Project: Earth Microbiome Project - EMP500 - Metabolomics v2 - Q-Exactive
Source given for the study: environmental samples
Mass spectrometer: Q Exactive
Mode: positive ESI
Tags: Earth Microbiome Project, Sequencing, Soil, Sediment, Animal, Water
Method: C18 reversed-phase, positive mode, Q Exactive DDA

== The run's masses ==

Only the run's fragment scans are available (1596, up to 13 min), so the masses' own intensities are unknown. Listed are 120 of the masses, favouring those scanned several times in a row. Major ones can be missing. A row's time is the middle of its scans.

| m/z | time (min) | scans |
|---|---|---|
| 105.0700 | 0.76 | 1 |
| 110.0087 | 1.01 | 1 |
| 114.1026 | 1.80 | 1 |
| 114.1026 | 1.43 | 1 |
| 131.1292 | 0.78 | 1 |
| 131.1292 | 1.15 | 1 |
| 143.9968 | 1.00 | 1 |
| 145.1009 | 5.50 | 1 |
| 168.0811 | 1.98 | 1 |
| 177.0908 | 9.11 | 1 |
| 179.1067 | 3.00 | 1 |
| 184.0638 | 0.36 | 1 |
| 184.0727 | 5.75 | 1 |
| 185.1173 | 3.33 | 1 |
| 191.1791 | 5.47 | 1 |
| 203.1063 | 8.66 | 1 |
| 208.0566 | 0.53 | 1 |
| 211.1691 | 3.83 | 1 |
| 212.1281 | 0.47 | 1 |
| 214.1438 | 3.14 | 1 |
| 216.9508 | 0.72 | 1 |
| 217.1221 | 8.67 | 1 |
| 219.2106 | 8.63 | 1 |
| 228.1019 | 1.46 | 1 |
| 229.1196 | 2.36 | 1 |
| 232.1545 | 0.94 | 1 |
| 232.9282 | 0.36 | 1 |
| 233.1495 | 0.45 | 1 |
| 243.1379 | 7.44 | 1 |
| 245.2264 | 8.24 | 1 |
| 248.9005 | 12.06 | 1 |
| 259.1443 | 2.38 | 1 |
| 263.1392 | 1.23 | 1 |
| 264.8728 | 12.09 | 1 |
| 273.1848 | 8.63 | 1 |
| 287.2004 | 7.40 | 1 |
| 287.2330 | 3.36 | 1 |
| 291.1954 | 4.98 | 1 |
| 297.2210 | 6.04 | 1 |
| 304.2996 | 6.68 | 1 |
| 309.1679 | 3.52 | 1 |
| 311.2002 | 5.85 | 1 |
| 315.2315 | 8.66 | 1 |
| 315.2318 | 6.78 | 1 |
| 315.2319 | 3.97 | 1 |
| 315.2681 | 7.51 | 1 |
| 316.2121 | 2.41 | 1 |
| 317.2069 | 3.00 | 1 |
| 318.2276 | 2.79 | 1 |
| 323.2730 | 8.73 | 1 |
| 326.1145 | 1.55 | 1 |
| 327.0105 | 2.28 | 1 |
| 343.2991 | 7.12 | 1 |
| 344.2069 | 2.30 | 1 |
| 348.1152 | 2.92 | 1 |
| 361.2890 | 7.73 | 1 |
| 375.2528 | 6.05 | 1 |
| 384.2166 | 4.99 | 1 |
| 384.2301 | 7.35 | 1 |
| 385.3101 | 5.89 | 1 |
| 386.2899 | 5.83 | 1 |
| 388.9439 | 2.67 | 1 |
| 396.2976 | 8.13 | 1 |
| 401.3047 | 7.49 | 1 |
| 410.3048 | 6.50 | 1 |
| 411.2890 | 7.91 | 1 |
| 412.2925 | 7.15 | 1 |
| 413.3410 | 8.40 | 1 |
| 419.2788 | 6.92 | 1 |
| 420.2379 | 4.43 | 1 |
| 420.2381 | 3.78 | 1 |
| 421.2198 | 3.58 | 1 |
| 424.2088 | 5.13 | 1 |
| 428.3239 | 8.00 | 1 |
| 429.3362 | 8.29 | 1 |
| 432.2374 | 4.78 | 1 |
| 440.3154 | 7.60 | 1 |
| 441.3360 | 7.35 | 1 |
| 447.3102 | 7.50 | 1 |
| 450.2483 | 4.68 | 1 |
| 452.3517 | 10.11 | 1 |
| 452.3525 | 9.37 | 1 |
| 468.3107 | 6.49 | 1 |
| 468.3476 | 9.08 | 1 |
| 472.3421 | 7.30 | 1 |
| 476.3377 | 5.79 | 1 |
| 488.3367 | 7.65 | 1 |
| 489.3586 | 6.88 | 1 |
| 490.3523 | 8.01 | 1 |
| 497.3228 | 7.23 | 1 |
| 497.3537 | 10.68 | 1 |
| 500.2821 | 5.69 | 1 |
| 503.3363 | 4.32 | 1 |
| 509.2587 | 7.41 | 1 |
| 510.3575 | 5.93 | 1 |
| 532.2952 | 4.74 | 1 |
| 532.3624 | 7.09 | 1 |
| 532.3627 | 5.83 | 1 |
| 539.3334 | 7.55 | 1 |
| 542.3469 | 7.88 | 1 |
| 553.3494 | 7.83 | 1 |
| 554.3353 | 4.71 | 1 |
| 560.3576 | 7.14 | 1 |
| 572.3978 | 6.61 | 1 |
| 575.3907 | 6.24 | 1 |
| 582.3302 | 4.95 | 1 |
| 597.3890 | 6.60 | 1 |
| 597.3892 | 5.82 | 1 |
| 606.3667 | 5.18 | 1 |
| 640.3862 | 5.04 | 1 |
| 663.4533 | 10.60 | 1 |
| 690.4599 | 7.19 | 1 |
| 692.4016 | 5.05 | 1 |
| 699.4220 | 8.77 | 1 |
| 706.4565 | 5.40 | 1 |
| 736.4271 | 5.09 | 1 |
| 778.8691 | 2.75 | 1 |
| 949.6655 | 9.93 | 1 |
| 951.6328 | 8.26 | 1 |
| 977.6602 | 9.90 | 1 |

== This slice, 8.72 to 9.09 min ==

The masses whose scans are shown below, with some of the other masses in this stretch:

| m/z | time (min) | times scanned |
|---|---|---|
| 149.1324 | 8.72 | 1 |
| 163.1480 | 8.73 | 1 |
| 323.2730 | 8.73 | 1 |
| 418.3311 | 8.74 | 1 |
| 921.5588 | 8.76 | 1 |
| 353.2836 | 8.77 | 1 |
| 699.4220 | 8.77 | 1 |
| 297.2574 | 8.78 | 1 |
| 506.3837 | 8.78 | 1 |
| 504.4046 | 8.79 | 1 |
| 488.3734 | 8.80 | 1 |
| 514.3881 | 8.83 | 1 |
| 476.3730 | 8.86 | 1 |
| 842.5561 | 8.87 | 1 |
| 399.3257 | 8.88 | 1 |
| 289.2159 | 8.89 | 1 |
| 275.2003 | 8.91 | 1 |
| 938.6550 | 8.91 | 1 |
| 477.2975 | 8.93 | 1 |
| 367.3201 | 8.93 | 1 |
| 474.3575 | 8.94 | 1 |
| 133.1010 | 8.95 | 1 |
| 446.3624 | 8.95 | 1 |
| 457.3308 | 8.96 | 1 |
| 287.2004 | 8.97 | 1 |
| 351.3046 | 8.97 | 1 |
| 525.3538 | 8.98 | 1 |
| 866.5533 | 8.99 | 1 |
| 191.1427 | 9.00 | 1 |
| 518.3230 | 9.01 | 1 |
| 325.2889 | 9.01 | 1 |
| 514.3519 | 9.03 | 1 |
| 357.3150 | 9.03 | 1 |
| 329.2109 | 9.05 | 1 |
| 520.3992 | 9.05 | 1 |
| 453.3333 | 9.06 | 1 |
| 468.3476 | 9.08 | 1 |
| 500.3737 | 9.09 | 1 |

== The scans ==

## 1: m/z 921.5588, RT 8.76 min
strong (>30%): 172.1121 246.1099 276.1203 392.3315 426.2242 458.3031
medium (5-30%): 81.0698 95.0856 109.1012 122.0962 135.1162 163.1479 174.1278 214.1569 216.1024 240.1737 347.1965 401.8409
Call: By mass alone: 174.1278 C12H16N+, 172.1121 C12H14N+, 163.1479 C12H19+, 122.0962 C8H12N+, 109.1012 C8H13+, 95.0856 C7H11+, 81.0698 C6H9+. No confident formula. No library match.

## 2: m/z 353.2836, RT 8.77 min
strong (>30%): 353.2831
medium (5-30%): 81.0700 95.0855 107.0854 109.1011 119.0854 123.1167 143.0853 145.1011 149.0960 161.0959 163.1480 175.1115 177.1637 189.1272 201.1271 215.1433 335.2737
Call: Composition C25H37O+; not identified further.
Assigned peaks:
81.0700: C6H9+
95.0855: C7H11+
107.0854: C8H11+
109.1011: C8H13+
119.0854: C9H11+
143.0853: C11H11+
145.1011: C11H13+
149.0960: C10H13O+
161.0959: C11H13O+
163.1480: C12H19+
175.1115: C12H15O+
177.1637: C13H21+
189.1272: C13H17O+
201.1271: C14H17O+
215.1433: C15H19O+
335.2737: C25H35+
353.2831: C25H37O+ (precursor)

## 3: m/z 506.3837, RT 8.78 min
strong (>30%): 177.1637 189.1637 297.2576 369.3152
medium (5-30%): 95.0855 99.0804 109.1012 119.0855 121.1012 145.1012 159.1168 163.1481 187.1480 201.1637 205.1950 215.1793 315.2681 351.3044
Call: C30H52NO5+; most likely C30H48O5 as [M+NH4]+. No structure assigned.
Assigned peaks:
95.0855: C7H11+
99.0804: C6H11O+
109.1012: C8H13+
119.0855: C9H11+
145.1012: C11H13+
159.1168: C12H15+
163.1481: C12H19+
177.1637: C13H21+
187.1480: C14H19+
189.1637: C14H21+
201.1637: C15H21+
205.1950: C15H25+
215.1793: C16H23+
297.2576: C22H33+
315.2681: C22H35O+
369.3152: C26H41O+

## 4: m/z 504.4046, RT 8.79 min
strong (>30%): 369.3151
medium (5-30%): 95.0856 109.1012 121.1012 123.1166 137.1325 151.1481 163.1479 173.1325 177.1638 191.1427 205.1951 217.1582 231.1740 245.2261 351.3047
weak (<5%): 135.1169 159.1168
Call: Composition C31H54NO4+; not identified further.
Assigned peaks:
95.0856: C7H11+
109.1012: C8H13+
137.1325: C10H17+
151.1481: C11H19+
159.1168: C12H15+
163.1479: C12H19+
173.1325: C13H17+
177.1638: C13H21+
191.1427: C13H19O+
205.1951: C15H25+
217.1582: C15H21O+
231.1740: C16H23O+
245.2261: C18H29+
369.3151: C26H41O+

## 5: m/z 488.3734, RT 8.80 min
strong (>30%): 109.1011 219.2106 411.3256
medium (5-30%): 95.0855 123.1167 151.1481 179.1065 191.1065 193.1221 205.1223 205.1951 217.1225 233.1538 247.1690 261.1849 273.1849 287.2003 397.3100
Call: Composition C30H50NO4+; not identified further.
Assigned peaks:
95.0855: C7H11+
109.1011: C8H13+
151.1481: C11H19+
179.1065: C11H15O2+
191.1065: C12H15O2+
193.1221: C12H17O2+
205.1223: C13H17O2+
205.1951: C15H25+
217.1225: C14H17O2+
219.2106: C16H27+
233.1538: C15H21O2+
247.1690: C16H23O2+
261.1849: C17H25O2+
273.1849: C18H25O2+
287.2003: C19H27O2+
397.3100: C27H41O2+
411.3256: C28H43O2+

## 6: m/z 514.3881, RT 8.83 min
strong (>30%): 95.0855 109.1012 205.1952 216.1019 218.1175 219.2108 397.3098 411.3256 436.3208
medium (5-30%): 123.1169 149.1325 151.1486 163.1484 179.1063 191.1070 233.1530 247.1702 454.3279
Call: Composition C32H52NO4+; not identified further.
Assigned peaks:
95.0855: C7H11+
109.1012: C8H13+
149.1325: C11H17+
151.1486: C11H19+
163.1484: C12H19+
179.1063: C11H15O2+
191.1070: C12H15O2+
205.1952: C15H25+
216.1019: C13H14NO2+
218.1175: C13H16NO2+
219.2108: C16H27+
233.1530: C15H21O2+
397.3098: C27H41O2+
411.3256: C28H43O2+
436.3208: C29H42NO2+

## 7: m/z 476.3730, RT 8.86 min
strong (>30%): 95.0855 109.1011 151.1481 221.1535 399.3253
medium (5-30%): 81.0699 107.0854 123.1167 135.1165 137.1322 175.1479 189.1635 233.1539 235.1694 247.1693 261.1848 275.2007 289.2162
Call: Composition C29H50NO4+; not identified further.
Assigned peaks:
81.0699: C6H9+
95.0855: C7H11+
107.0854: C8H11+
109.1011: C8H13+
137.1322: C10H17+
151.1481: C11H19+
175.1479: C13H19+
189.1635: C14H21+
221.1535: C14H21O2+
233.1539: C15H21O2+
235.1694: C15H23O2+
247.1693: C16H23O2+
261.1848: C17H25O2+
275.2007: C18H27O2+
289.2162: C19H29O2+
399.3253: C27H43O2+

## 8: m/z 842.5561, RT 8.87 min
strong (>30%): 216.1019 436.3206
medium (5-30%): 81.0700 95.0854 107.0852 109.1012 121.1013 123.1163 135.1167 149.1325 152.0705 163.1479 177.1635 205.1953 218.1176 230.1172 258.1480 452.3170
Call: By mass alone: 163.1479 C12H19+, 152.0705 C8H10NO2+, 149.1325 C11H17+, 109.1012 C8H13+, 107.0852 C8H11+, 95.0854 C7H11+, 81.0700 C6H9+. No confident formula. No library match.

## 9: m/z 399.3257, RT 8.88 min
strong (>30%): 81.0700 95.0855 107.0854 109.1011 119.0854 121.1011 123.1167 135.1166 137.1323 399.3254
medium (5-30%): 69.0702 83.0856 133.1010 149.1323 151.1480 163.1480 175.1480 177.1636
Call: Level 3: related to the [M+H-H2O]+ ion of Katonic acid methyl ester, COC(=O)C1(C)CCC2(C)CCC3(C)C(=CCC4C5(C)CCC(O)C(C)(C)C5CCC43C)C2C1, with -C4H6 (-54.0470 Da). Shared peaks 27, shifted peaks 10. That gives C27H43O2+. The link is tentative.
Assigned peaks:
69.0702: C5H9+
81.0700: C6H9+
83.0856: C6H11+
95.0855: C7H11+
107.0854: C8H11+
109.1011: C8H13+
119.0854: C9H11+
137.1323: C10H17+
149.1323: C11H17+
151.1480: C11H19+
163.1480: C12H19+
175.1480: C13H19+
177.1636: C13H21+
399.3254: C27H43O2+ (precursor)

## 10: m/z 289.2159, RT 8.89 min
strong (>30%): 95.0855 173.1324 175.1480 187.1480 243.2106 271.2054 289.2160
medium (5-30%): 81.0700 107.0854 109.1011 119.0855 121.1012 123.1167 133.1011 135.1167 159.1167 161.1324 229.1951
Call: Composition C19H29O2+; not identified further. Class: Prenol lipids.
Assigned peaks:
81.0700: C6H9+
95.0855: C7H11+
107.0854: C8H11+
109.1011: C8H13+
119.0855: C9H11+
159.1167: C12H15+
161.1324: C12H17+
173.1324: C13H17+
175.1480: C13H19+
187.1480: C14H19+
229.1951: C17H25+
243.2106: C18H27+
271.2054: C19H27O+
289.2160: C19H29O2+ (precursor)

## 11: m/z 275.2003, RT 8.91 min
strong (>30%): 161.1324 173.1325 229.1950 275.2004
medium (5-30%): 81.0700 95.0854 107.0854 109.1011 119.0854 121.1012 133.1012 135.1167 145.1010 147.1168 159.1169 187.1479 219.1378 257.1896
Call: Composition C18H27O2+; not identified further.
Assigned peaks:
81.0700: C6H9+
95.0854: C7H11+
107.0854: C8H11+
109.1011: C8H13+
119.0854: C9H11+
145.1010: C11H13+
147.1168: C11H15+
159.1169: C12H15+
161.1324: C12H17+
173.1325: C13H17+
187.1479: C14H19+
219.1378: C14H19O2+
229.1950: C17H25+
257.1896: C18H25O+
275.2004: C18H27O2+ (precursor)

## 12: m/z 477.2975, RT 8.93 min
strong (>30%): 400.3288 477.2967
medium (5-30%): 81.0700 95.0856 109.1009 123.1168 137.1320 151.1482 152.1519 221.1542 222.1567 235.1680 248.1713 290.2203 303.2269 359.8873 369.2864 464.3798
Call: Composition C29H42NaO4+; not identified further. Another ion of the same compound would help confirm this.

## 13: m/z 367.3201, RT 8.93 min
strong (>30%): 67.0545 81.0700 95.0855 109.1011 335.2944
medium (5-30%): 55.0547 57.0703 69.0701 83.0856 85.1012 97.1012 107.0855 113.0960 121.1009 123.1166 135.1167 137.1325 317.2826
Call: Composition C23H43O3+; not identified further.
Assigned peaks:
55.0547: C4H7+
57.0703: C4H9+
67.0545: C5H7+
69.0701: C5H9+
81.0700: C6H9+
83.0856: C6H11+
85.1012: C6H13+
95.0855: C7H11+
97.1012: C7H13+
107.0855: C8H11+
109.1011: C8H13+
113.0960: C7H13O+
137.1325: C10H17+
317.2826: C22H37O+
335.2944: C22H39O2+

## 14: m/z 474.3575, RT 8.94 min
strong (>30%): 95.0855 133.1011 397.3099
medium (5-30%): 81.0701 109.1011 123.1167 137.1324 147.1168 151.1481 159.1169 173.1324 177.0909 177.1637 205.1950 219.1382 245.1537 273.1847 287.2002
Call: Composition C29H48NO4+; not identified further.
Assigned peaks:
81.0701: C6H9+
95.0855: C7H11+
109.1011: C8H13+
137.1324: C10H17+
147.1168: C11H15+
151.1481: C11H19+
159.1169: C12H15+
173.1324: C13H17+
177.0909: C11H13O2+
177.1637: C13H21+
205.1950: C15H25+
219.1382: C14H19O2+
245.1537: C16H21O2+
273.1847: C18H25O2+
287.2002: C19H27O2+
397.3099: C27H41O2+

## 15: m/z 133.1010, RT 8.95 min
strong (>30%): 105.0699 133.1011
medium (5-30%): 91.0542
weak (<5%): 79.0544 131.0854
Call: Composition C10H13+; not identified further.
Assigned peaks:
91.0542: C7H7+
105.0699: C8H9+

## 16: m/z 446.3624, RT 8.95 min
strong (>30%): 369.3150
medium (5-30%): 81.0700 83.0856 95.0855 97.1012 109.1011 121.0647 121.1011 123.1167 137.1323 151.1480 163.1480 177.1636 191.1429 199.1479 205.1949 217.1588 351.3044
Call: C28H48NO3+; most likely C28H44O3 as [M+NH4]+. No structure assigned.
Chance of each structure for C28H44O3 [M+NH4]+:
CCC1(C)CCCC2(C)C1CCC1(C)C3CC=C(C(C)=O)CC3(C)C(OC(C)=O)CC21 0.19
none of these 0.81
Assigned peaks:
81.0700: C6H9+
83.0856: C6H11+
95.0855: C7H11+
97.1012: C7H13+
109.1011: C8H13+
121.0647: C8H9O+
137.1323: C10H17+
151.1480: C11H19+
163.1480: C12H19+
177.1636: C13H21+
191.1429: C13H19O+
199.1479: C15H19+
205.1949: C15H25+
217.1588: C15H21O+
351.3044: C26H39+
369.3150: C26H41O+

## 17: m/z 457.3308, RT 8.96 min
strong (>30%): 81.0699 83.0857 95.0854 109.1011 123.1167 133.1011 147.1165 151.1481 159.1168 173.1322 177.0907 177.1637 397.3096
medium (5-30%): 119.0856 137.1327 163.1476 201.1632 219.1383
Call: Composition C29H45O4+; not identified further. Class: Prenol lipids.
Assigned peaks:
81.0699: C6H9+
83.0857: C6H11+
95.0854: C7H11+
109.1011: C8H13+
119.0856: C9H11+
137.1327: C10H17+
147.1165: C11H15+
151.1481: C11H19+
159.1168: C12H15+
163.1476: C12H19+
173.1322: C13H17+
177.0907: C11H13O2+
177.1637: C13H21+
201.1632: C15H21+
219.1383: C14H19O2+
397.3096: C27H41O2+

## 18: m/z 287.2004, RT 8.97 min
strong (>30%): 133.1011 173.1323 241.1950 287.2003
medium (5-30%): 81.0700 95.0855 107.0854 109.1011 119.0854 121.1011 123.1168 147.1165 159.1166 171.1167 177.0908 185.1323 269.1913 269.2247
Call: Composition C19H27O2+; not identified further.
Assigned peaks:
81.0700: C6H9+
95.0855: C7H11+
107.0854: C8H11+
109.1011: C8H13+
119.0854: C9H11+
147.1165: C11H15+
159.1166: C12H15+
171.1167: C13H15+
173.1323: C13H17+
177.0908: C11H13O2+
185.1323: C14H17+
241.1950: C18H25+
287.2003: C19H27O2+ (precursor)

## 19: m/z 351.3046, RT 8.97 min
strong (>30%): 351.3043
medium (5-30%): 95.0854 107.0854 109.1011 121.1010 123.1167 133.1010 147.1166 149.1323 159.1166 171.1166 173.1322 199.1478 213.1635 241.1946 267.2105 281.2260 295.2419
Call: Best ion formula, uncertain: C26H39+.
Assigned peaks:
95.0854: C7H11+
107.0854: C8H11+
109.1011: C8H13+
147.1166: C11H15+
149.1323: C11H17+
159.1166: C12H15+
171.1166: C13H15+
173.1322: C13H17+
199.1478: C15H19+
213.1635: C16H21+
241.1946: C18H25+
267.2105: C20H27+
281.2260: C21H29+
295.2419: C22H31+
351.3043: C26H39+ (precursor)

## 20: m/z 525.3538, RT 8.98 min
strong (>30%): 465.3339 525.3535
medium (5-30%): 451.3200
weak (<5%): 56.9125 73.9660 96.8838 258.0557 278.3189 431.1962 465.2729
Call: Best ion formula, uncertain: C31H50NaO5+.
Assigned peaks:
451.3200: C30H43O3+
465.3339: C29H46NaO3+
525.3535: C31H50NaO5+ (precursor)

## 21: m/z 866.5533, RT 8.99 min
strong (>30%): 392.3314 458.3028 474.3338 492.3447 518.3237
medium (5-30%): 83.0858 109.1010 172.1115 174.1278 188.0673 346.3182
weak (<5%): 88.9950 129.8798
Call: By mass alone: 174.1278 C12H16N+, 172.1115 C12H14N+, 109.1010 C8H13+, 83.0858 C6H11+. No confident formula. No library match.

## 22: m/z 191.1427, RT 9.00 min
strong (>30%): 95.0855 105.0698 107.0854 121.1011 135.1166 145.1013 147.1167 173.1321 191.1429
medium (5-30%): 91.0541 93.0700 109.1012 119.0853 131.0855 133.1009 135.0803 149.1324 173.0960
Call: Composition C13H19O+; not identified further.
Assigned peaks:
91.0541: C7H7+
93.0700: C7H9+
95.0855: C7H11+
105.0698: C8H9+
107.0854: C8H11+
109.1012: C8H13+
119.0853: C9H11+
131.0855: C10H11+
135.0803: C9H11O+
145.1013: C11H13+
147.1167: C11H15+
149.1324: C11H17+
173.1321: C13H17+
191.1429: C13H19O+ (precursor)

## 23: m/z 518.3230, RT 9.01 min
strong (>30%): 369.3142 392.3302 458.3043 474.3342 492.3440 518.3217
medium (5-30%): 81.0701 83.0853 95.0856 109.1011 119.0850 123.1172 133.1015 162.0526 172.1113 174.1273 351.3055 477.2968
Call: Best ion formula, uncertain: C31H45NNaO4+.
Assigned peaks:
81.0701: C6H9+
83.0853: C6H11+
95.0856: C7H11+
109.1011: C8H13+
119.0850: C9H11+
162.0526: C7H9NNaO2+
172.1113: C12H14N+
174.1273: C12H16N+
351.3055: C26H39+
369.3142: C26H41O+
474.3342: C30H45NNaO2+
477.2968: C29H42NaO4+
518.3217: C31H45NNaO4+ (precursor)

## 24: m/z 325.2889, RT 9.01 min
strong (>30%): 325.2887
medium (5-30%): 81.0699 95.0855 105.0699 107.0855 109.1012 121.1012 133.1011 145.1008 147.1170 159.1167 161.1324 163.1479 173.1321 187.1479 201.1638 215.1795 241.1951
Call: Composition C24H37+; not identified further.
Assigned peaks:
81.0699: C6H9+
95.0855: C7H11+
105.0699: C8H9+
107.0855: C8H11+
109.1012: C8H13+
145.1008: C11H13+
147.1170: C11H15+
159.1167: C12H15+
161.1324: C12H17+
163.1479: C12H19+
173.1321: C13H17+
187.1479: C14H19+
201.1638: C15H21+
215.1795: C16H23+
241.1951: C18H25+
325.2887: C24H37+ (precursor)

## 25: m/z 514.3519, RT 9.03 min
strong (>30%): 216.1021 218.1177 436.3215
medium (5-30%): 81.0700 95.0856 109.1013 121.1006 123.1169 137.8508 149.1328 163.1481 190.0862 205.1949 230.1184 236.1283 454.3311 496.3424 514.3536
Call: Composition C31H48NO5+; not identified further.
Assigned peaks:
81.0700: C6H9+
95.0856: C7H11+
109.1013: C8H13+
149.1328: C11H17+
163.1481: C12H19+
190.0862: C11H12NO2+
205.1949: C15H25+
216.1021: C13H14NO2+
218.1177: C13H16NO2+
230.1184: C14H16NO2+
236.1283: C13H18NO3+
436.3215: C29H42NO2+
454.3311: C29H44NO3+
496.3424: C31H46NO4+
514.3536: C31H48NO5+ (precursor)

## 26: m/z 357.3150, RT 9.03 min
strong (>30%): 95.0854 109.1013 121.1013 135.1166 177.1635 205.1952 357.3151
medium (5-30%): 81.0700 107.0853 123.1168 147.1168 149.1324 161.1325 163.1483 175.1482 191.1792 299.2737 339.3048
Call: Composition C25H41O+; not identified further.
Assigned peaks:
81.0700: C6H9+
95.0854: C7H11+
107.0853: C8H11+
109.1013: C8H13+
147.1168: C11H15+
149.1324: C11H17+
161.1325: C12H17+
163.1483: C12H19+
175.1482: C13H19+
177.1635: C13H21+
191.1792: C14H23+
205.1952: C15H25+
299.2737: C22H35+
339.3048: C25H39+
357.3151: C25H41O+ (precursor)

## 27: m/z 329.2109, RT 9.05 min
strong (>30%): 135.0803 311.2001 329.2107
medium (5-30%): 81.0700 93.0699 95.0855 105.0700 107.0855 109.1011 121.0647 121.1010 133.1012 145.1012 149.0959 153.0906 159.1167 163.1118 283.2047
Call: Composition C21H29O3+; not identified further.
Assigned peaks:
81.0700: C6H9+
93.0699: C7H9+
95.0855: C7H11+
105.0700: C8H9+
107.0855: C8H11+
109.1011: C8H13+
121.0647: C8H9O+
135.0803: C9H11O+
145.1012: C11H13+
149.0959: C10H13O+
153.0906: C9H13O2+
159.1167: C12H15+
163.1118: C11H15O+
283.2047: C20H27O+
311.2001: C21H27O2+
329.2107: C21H29O3+ (precursor)

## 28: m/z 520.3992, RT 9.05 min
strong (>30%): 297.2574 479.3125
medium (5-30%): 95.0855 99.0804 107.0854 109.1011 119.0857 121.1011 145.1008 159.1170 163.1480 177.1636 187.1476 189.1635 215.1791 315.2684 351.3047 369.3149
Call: C31H54NO5+; most likely C31H50O5 as [M+NH4]+. No structure assigned.
Assigned peaks:
95.0855: C7H11+
99.0804: C6H11O+
107.0854: C8H11+
109.1011: C8H13+
119.0857: C9H11+
145.1008: C11H13+
159.1170: C12H15+
163.1480: C12H19+
177.1636: C13H21+
187.1476: C14H19+
189.1635: C14H21+
215.1791: C16H23+
297.2574: C22H33+
315.2684: C22H35O+
369.3149: C26H41O+

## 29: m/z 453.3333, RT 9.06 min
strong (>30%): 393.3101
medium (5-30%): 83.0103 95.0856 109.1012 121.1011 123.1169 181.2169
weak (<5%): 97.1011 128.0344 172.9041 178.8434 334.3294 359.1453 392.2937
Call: By mass alone: 109.1012 C8H13+, 95.0856 C7H11+. Tentative formulas, best first: C25H45N2O5+, score 0.10. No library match.

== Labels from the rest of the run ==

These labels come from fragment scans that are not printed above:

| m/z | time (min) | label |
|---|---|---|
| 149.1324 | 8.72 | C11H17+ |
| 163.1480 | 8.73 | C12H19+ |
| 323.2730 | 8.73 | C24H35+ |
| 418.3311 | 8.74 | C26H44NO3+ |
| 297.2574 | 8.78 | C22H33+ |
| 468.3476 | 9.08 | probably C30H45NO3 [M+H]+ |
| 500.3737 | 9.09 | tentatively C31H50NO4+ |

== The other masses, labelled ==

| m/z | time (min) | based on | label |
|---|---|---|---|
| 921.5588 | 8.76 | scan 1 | not assigned |
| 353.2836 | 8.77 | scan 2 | C25H37O+ |
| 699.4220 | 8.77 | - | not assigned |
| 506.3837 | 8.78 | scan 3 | probably C30H48O5 [M+NH4]+ |
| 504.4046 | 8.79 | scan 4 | C31H54NO4+ |
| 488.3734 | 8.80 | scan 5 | C30H50NO4+ |
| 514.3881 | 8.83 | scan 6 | C32H52NO4+ |
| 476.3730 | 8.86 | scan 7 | C29H50NO4+ |
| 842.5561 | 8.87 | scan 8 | not assigned |
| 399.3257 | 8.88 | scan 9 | C27H43O2+ |
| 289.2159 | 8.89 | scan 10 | C19H29O2+ |
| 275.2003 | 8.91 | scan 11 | C18H27O2+ |
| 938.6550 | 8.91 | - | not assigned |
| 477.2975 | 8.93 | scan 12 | probably C29H42NaO4+ |
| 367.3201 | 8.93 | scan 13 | C23H43O3+ |
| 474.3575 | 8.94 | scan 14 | C29H48NO4+ |
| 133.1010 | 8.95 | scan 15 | C10H13+ |
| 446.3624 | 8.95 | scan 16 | probably C28H44O3 [M+NH4]+ |
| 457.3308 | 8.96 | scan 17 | C29H45O4+ |
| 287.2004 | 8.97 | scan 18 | C19H27O2+ |
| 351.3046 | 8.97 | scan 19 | tentatively C26H39+ |
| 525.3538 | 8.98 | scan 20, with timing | probably [M+Na]+ of the molecule that gives 520.3992 (C31H50O5) |
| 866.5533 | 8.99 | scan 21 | not assigned |
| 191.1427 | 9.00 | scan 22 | C13H19O+ |
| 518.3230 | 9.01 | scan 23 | tentatively C31H45NNaO4+ |
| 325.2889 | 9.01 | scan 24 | C24H37+ |
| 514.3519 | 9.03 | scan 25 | C31H48NO5+ |
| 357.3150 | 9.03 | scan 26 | C25H41O+ |
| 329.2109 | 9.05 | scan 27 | C21H29O3+ |
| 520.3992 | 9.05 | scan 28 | probably C31H50O5 [M+NH4]+ |
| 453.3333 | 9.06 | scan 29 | not assigned |

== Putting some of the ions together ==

- At 9.05 min, 2 masses probably come from one molecule, C31H50O5: 520.3992 [M+NH4]+ and 525.3538 [M+Na]+.